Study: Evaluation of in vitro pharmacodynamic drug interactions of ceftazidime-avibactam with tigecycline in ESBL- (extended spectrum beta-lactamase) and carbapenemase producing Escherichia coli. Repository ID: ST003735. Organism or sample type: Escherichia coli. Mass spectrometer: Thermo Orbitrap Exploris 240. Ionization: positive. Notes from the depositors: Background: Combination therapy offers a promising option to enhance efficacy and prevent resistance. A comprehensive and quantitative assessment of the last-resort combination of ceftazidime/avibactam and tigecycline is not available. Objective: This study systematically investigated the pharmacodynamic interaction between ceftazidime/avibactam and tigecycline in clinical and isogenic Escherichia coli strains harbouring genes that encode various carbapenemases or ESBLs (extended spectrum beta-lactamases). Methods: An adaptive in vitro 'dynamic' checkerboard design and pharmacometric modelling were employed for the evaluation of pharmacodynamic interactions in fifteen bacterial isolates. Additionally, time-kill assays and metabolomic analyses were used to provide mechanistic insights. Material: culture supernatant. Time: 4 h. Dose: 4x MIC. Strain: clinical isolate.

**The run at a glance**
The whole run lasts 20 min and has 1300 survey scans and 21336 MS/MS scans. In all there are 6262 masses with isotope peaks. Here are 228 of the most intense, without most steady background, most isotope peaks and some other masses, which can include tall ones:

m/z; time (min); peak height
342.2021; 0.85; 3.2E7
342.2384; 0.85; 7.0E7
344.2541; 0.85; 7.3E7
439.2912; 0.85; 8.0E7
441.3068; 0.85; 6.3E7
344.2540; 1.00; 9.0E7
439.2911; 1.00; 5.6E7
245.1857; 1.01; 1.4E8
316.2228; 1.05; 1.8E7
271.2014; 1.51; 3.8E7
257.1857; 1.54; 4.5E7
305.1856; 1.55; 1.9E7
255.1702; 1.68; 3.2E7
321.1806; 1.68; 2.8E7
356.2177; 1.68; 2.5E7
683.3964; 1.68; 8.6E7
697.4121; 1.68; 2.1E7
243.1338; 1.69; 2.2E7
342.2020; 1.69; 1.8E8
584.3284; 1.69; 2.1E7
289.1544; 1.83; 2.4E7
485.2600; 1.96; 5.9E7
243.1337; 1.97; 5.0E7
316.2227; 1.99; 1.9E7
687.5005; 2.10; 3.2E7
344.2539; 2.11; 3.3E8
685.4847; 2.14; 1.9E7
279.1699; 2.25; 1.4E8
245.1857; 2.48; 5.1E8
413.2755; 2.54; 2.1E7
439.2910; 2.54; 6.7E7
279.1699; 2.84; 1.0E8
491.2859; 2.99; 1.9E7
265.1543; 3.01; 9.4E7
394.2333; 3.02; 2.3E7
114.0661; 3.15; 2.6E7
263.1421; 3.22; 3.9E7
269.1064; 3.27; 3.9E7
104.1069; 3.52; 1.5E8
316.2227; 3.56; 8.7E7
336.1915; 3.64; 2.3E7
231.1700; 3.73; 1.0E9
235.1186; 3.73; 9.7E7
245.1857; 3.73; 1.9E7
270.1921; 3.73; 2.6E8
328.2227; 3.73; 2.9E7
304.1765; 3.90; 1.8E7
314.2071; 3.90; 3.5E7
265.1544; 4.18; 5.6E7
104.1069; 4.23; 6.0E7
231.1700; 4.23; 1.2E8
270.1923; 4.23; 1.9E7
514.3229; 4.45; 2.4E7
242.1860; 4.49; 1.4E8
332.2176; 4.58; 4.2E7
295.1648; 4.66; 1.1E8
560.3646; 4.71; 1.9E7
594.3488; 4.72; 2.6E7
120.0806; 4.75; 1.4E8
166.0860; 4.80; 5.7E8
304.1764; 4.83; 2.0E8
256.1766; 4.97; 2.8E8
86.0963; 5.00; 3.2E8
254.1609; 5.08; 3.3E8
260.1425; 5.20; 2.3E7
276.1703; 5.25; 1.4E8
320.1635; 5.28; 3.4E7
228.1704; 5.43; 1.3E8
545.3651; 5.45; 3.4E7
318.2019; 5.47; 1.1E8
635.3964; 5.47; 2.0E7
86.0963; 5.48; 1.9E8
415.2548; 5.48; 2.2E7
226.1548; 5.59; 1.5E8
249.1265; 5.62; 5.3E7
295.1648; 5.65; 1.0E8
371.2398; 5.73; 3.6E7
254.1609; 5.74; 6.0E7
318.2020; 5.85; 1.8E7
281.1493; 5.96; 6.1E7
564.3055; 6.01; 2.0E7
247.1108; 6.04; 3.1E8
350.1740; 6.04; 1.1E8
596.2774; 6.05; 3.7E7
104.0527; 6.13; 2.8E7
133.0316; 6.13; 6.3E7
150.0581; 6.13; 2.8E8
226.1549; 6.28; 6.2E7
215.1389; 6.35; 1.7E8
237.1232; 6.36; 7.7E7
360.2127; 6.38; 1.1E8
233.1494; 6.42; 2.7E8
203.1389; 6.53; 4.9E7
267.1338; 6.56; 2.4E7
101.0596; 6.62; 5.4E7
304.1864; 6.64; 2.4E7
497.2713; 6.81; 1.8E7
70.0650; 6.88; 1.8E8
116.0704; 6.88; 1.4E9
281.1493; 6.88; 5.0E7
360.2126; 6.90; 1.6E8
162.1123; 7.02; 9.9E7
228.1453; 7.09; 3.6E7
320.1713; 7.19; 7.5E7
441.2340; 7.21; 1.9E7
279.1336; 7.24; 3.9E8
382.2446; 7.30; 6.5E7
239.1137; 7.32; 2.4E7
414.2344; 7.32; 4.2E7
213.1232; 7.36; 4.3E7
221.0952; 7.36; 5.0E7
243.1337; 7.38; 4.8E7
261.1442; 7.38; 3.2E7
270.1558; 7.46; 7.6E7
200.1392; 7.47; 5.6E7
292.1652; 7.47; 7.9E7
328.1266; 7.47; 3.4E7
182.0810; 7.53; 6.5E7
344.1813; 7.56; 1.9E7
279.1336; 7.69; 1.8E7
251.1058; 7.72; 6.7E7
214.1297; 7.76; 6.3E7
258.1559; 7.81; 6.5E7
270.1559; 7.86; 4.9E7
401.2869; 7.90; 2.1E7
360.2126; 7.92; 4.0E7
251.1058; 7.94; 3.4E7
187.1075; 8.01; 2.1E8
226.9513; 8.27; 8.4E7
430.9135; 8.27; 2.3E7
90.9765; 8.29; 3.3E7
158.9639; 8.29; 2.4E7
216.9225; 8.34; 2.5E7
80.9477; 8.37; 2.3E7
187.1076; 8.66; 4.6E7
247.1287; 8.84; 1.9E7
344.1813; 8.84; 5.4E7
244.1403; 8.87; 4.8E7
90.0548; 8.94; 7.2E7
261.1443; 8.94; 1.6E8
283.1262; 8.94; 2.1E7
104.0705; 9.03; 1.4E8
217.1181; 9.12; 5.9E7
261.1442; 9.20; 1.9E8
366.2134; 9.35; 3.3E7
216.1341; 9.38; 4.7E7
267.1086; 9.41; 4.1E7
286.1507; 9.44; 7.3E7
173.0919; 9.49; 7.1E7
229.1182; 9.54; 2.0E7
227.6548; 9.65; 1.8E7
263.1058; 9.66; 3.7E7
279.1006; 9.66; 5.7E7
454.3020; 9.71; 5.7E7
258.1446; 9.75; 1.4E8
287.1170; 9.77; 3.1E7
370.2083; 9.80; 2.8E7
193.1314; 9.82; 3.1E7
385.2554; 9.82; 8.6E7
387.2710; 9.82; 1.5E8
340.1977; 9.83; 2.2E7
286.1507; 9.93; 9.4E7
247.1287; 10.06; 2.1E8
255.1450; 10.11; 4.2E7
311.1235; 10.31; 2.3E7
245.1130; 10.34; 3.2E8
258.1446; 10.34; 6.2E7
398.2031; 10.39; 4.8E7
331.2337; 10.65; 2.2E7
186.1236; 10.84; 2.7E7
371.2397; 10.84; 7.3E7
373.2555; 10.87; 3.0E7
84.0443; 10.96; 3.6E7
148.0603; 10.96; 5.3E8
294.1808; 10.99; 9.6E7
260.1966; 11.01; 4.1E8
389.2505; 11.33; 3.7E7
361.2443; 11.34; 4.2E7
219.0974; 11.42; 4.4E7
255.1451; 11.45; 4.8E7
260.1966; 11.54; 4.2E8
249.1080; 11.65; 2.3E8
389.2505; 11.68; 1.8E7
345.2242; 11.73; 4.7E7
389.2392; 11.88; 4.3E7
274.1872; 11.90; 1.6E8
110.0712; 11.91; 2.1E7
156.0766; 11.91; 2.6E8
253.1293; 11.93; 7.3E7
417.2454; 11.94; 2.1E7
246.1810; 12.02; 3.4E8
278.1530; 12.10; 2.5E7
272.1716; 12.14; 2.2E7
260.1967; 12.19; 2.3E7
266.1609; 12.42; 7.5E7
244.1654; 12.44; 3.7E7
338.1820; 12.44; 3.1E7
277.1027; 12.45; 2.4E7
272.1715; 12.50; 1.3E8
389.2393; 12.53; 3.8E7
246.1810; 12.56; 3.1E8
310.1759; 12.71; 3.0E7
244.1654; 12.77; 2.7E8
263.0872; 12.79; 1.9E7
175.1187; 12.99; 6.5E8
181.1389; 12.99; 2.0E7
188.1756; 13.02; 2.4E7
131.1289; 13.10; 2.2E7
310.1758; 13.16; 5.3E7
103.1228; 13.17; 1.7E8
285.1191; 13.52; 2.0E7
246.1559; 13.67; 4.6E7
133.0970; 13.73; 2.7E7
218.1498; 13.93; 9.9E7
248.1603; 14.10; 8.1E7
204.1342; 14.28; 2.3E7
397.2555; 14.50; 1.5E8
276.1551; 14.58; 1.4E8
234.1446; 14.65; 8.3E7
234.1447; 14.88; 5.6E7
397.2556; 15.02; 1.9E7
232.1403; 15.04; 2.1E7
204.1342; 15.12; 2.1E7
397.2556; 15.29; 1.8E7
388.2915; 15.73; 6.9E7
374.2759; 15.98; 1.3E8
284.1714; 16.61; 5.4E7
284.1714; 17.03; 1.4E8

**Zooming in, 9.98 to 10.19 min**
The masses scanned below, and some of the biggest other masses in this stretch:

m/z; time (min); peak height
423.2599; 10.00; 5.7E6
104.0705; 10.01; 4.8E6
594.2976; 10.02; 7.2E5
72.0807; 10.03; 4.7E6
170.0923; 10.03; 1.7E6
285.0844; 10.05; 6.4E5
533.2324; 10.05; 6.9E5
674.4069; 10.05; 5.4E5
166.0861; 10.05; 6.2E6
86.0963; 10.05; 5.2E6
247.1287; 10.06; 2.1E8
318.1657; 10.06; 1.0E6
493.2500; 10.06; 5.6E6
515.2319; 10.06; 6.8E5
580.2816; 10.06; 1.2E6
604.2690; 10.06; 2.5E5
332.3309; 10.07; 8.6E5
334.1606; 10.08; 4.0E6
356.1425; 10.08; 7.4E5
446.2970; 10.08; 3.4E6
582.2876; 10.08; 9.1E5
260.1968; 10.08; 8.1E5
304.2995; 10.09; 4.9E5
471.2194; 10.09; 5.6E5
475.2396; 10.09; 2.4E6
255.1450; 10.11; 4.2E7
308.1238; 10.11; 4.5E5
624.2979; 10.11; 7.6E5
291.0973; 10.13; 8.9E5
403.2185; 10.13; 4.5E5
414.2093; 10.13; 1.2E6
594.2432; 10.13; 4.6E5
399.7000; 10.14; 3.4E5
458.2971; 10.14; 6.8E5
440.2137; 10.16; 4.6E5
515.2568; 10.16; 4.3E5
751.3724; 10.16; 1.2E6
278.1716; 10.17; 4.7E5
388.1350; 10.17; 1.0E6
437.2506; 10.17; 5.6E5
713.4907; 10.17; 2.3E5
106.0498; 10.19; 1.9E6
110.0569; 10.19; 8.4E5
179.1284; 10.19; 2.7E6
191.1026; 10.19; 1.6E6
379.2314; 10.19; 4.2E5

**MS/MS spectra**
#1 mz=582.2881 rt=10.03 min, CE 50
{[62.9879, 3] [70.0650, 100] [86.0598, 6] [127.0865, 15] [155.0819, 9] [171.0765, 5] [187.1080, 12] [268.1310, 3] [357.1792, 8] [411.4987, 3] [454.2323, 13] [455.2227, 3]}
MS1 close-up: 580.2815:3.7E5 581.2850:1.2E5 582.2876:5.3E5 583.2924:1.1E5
Fragments: 187.1080 C8H15N2O3+, 155.0819 C7H11N2O2+, 127.0865 C6H11N2O+, 70.0650 C4H8N+. Tentative composition C25H40N7O9+. Estimated probability 0.57.

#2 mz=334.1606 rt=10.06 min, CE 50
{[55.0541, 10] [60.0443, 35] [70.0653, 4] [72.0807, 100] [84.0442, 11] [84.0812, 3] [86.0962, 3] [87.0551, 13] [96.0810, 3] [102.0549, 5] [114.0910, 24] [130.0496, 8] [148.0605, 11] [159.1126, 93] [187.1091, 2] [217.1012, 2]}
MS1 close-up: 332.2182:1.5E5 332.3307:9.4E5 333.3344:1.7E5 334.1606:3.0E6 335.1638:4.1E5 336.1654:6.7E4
Fragment formulas: 159.1126 C7H15N2O2+, 72.0807 C4H10N+, 60.0443 C2H6NO+. Tentatively Ser-Val-Glu, CC(C)C(NC(=O)C(N)CO)C(=O)NC(CCC(=O)O)C(=O)O or a related isomer (C13H23N3O7, [M+H]+). Estimated probability 0.58.

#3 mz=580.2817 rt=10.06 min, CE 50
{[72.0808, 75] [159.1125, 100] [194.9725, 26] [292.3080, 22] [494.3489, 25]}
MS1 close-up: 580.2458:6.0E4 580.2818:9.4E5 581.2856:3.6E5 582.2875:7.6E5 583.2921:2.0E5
By mass alone: 159.1125 C7H15N2O2+, 72.0808 C4H10N+.

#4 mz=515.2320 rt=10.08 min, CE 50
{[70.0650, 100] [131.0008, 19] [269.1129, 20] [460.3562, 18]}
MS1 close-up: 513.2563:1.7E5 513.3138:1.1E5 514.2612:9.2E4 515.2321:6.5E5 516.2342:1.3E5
Likely formula C10H18N2O5 ([2M+Na]+, ion C20H36N4NaO10+). Estimated probability 0.90. Class: Carboxylic acids and derivatives. Another ion of the same compound would help confirm this.

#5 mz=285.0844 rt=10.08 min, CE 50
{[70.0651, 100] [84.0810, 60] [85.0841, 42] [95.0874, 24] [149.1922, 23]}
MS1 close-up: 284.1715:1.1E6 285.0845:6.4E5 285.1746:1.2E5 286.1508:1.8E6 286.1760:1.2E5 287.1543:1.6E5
Appears at about the same time as scan 4, and together they fit one molecule, C10H18N2O5, as [2M+Na]+ there and [M+K]+ here. Tentatively Val-Glu, CC(C)C(N)C(=O)NC(CCC(=O)O)C(=O)O or a related isomer (C10H18N2O5, [M+K]+). Another ion of the same compound would help confirm this. Estimated probability 0.50.

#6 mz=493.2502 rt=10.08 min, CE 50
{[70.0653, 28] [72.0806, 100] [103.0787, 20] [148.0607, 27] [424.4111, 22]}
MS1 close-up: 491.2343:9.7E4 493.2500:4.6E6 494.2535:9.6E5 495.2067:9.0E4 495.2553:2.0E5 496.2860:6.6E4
Elutes with scan 4, and the two masses fit one molecule, C10H18N2O5, as [2M+Na]+ there and [2M+H]+ here. The ion is then C20H37N4O10+.

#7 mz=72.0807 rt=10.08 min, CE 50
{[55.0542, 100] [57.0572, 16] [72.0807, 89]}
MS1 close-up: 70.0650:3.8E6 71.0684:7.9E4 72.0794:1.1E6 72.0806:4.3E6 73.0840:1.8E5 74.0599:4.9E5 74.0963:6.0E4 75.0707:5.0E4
Precursor loses NH3 to 55.0542. Ion formula C4H10N+; adduct and structure open. May be an in-source fragment. Estimated probability 1.00.

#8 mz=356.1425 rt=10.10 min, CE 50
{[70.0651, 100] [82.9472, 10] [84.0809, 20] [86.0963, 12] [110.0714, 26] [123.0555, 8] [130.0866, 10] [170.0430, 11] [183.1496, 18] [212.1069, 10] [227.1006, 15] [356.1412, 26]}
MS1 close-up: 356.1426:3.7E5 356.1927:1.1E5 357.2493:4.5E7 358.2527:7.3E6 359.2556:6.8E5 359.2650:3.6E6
Appears at about the same time as scan 2, and the two masses fit one molecule, C13H23N3O7, as [M+H]+ there and [M+Na]+ here. The ion is then C13H23N3NaO7+.

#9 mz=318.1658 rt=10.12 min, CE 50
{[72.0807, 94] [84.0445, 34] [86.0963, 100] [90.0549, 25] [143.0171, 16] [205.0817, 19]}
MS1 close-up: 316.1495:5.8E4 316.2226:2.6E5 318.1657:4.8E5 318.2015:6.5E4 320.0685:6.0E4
Assigned product ions: 86.0963 C5H12N+, 72.0807 C4H10N+. Likely formula C13H23N3O6 ([M+H]+, ion C13H24N3O6+). Estimated probability 0.95.
Chance of each structure for C13H23N3O6 [M+H]+:
Leu-Asp-Ala, CC(C)CC(N)C(=O)NC(CC(=O)O)C(=O)NC(C)C(=O)O, p=15%
Ile-Asp-Ala, CCC(C)C(N)C(=O)NC(CC(=O)O)C(=O)NC(C)C(=O)O, p=8%
none of these, p=77%

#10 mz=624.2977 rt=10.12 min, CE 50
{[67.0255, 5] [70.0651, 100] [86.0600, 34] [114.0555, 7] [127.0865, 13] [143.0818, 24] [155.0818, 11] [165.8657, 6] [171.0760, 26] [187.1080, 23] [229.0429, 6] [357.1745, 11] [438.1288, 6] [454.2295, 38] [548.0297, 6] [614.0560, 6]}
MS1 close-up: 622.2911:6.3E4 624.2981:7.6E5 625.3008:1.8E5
Fragment formulas: 454.2295 C20H32N5O7+, 171.0760 C7H11N2O3+, 86.0600 C4H8NO+, 70.0651 C4H8N+. Likely formula C27H41N7O10 ([M+H]+, ion C27H42N7O10+). Estimated probability 0.77.

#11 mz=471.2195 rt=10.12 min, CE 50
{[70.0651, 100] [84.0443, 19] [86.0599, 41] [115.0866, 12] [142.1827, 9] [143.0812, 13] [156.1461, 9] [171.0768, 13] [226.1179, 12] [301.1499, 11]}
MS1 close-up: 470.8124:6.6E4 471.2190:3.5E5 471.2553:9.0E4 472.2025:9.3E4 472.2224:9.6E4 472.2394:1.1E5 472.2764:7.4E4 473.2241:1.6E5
By mass alone: 171.0768 C7H11N2O3+, 143.0812 C6H11N2O2+, 86.0599 C4H8NO+, 84.0443 C4H6NO+, 70.0651 C4H8N+. Commonly read as 84.0443 (glutamate or glutamine fragment), 70.0651 (proline immonium), though other structures fit. Candidate ion formulas, none certain: C19H31N6O8+ 0.19.

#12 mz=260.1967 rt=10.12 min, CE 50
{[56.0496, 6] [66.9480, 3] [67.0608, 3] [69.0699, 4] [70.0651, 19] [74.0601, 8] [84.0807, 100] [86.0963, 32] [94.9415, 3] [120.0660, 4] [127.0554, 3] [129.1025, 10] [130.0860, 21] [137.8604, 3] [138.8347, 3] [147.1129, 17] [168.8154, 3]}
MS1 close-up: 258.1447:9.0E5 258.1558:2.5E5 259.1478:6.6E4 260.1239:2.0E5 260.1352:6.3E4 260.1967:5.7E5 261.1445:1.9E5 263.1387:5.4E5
Assigned product ions: 86.0963 C5H12N+, 84.0807 C5H10N+. Likely formula C12H25N3O3 ([M+H]+, ion C12H26N3O3+). Estimated probability 0.97.

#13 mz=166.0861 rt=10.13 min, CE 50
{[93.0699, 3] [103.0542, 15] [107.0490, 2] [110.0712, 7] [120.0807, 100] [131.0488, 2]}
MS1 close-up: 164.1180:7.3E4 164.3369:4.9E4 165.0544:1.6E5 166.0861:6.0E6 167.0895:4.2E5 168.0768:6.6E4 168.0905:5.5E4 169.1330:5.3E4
Assigned ions: 120.0807 C8H10N+, 103.0542 C8H7+. Likely formula C9H11NO2 ([M+H]+, ion C9H12NO2+). Estimated probability 1.00.
Chance of each structure for C9H11NO2 [M+H]+:
Phenylalanine, NC(Cc1ccccc1)C(=O)O, p=37%
none of these, p=63%

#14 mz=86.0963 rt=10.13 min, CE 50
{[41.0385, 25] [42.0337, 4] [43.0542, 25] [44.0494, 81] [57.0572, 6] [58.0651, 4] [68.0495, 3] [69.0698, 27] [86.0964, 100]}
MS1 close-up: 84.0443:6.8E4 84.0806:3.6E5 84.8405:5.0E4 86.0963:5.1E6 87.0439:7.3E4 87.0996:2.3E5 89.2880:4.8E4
Peaks explained: 69.0698 C5H9+, 58.0651 C3H8N+, 44.0494 C2H6N+, 43.0542 C3H7+, 42.0337 C2H4N+, 41.0385 C3H5+. Ion formula C5H12N+; adduct and structure open. May be an in-source fragment. Estimated probability 1.00.

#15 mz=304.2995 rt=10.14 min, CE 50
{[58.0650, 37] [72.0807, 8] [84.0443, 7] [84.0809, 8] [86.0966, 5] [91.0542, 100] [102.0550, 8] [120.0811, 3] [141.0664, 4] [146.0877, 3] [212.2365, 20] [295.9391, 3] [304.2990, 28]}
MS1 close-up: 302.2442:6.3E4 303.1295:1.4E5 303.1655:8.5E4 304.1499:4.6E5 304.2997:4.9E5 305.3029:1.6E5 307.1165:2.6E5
Fragment formulas: 212.2365 C14H30N+, 91.0542 C7H7+, 58.0650 C3H8N+. Benzododecinium, CCCCCCCCCCCC[N+](C)(C)Cc1ccccc1 or a close isomer (C21H38N, [M]+). Estimated probability 0.95.

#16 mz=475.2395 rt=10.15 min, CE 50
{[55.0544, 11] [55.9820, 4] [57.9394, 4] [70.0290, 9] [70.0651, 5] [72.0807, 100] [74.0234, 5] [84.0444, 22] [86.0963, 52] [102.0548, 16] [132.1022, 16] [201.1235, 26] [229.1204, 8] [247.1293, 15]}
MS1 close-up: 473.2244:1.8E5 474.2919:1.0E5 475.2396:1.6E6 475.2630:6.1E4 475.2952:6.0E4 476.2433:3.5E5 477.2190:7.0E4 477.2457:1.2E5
Fragment formulas: 201.1235 C9H17N2O3+, 86.0963 C5H12N+, 72.0807 C4H10N+. Ion formula C20H35N4O9+; adduct and structure open. Estimated probability 1.00.

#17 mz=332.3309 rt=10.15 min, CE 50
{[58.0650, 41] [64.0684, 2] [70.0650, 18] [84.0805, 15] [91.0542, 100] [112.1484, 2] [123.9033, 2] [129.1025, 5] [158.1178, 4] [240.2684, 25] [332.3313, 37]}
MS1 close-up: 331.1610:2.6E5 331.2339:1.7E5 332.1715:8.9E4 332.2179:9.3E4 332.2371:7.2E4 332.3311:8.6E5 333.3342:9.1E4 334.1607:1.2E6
Peaks explained: 240.2684 C16H34N+, 91.0542 C7H7+, 84.0805 C5H10N+, 70.0650 C4H8N+, 58.0650 C3H8N+. Ion formula C23H42N+; adduct and structure open. Estimated probability 1.00.

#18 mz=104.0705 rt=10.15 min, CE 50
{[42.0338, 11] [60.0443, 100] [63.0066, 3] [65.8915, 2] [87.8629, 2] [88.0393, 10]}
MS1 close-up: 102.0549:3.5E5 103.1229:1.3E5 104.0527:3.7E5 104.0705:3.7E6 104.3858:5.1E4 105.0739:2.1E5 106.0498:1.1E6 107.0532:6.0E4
Assigned ions: 88.0393 C3H6NO2+, 60.0443 C2H6NO+, 42.0338 C2H4N+. Ion formula C4H10NO2+; adduct and structure open. Estimated probability 0.99.

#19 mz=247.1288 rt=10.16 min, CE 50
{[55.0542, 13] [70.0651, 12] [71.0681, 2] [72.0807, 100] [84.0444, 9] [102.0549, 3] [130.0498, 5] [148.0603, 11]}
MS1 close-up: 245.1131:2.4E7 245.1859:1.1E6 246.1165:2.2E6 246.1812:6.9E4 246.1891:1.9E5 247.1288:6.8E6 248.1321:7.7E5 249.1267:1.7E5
Comes out with scan 5, and the two masses fit one molecule, C10H18N2O5, as [M+K]+ there and [M+H]+ here. Characteristic ions: 72.0807 valine immonium. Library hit: Val-Glu; C10H18N2O5; [M+H]+; C(CC(=O)O)C(NC(=O)C(N)C(C)C)C(=O)O.

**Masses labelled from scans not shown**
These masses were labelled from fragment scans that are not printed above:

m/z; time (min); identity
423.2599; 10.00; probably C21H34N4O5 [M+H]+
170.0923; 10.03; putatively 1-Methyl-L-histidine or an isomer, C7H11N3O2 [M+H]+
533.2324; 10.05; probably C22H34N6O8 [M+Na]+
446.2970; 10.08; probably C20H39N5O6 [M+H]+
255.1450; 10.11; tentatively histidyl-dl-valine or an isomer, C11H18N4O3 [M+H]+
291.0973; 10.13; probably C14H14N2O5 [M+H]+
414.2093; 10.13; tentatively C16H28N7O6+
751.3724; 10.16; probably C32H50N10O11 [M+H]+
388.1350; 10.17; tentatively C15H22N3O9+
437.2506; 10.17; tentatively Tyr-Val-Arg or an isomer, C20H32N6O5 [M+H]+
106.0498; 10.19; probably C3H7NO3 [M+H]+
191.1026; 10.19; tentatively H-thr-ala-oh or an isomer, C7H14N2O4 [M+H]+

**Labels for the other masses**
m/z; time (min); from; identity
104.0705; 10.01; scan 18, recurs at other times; C4H10NO2+ (perhaps background, or a peak's tail)
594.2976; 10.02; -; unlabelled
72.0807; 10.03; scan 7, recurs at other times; C4H10N+ (perhaps background, or a peak's tail)
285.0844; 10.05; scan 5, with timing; probably [M+K]+ of the molecule that gives 247.1287 (putatively Val-Glu)
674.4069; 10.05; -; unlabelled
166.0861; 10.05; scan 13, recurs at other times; probably C9H11NO2 [M+H]+ (perhaps background, or a peak's tail)
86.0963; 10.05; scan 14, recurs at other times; C5H12N+ (perhaps background, or a peak's tail)
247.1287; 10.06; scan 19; putatively Val-Glu, C10H18N2O5 [M+H]+
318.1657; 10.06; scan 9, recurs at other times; probably C13H23N3O6 [M+H]+ (perhaps background, or a peak's tail)
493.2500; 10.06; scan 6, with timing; probably [2M+H]+ of the molecule that gives 247.1287 (putatively Val-Glu)
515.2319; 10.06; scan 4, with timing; probably [2M+Na]+ of the molecule that gives 247.1287 (putatively Val-Glu)
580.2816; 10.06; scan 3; unlabelled
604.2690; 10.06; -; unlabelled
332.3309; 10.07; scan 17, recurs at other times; C23H42N+ (perhaps background, or a peak's tail)
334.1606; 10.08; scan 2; tentatively Ser-Val-Glu or an isomer, C13H23N3O7 [M+H]+
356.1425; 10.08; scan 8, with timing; probably [M+Na]+ of the molecule that gives 334.1606 (tentatively Ser-Val-Glu or an isomer)
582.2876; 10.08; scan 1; tentatively C25H40N7O9+
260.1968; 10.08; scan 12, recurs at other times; probably C12H25N3O3 [M+H]+ (perhaps background, or a peak's tail)
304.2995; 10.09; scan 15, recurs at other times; Benzododecinium or an isomer, C21H38N [M]+, usually a lab contaminant (perhaps background, or a peak's tail)
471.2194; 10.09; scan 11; unlabelled
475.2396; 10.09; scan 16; C20H35N4O9+
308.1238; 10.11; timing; probably [M+NH4]+ of the molecule that gives 291.0973 (C14H14N2O5)
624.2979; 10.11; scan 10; probably C27H41N7O10 [M+H]+
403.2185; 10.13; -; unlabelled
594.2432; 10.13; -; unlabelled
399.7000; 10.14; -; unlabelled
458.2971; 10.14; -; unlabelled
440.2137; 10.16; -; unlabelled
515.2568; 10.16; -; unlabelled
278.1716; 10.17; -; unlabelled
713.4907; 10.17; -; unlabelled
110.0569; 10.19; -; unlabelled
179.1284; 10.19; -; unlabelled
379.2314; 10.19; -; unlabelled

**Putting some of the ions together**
- At 10.06 min, 4 masses probably come from one molecule, putatively Val-Glu (C10H18N2O5): 247.1287 [M+H]+, 285.0844 [M+K]+, 493.2500 [2M+H]+ and 515.2319 [2M+Na]+.
- At 10.08 min, 2 masses probably come from one molecule, tentatively Ser-Val-Glu or an isomer (C13H23N3O7): 334.1606 [M+H]+ and 356.1425 [M+Na]+.
- At 10.13 min, 2 masses probably come from one molecule, C14H14N2O5: 291.0973 [M+H]+ and 308.1238 [M+NH4]+.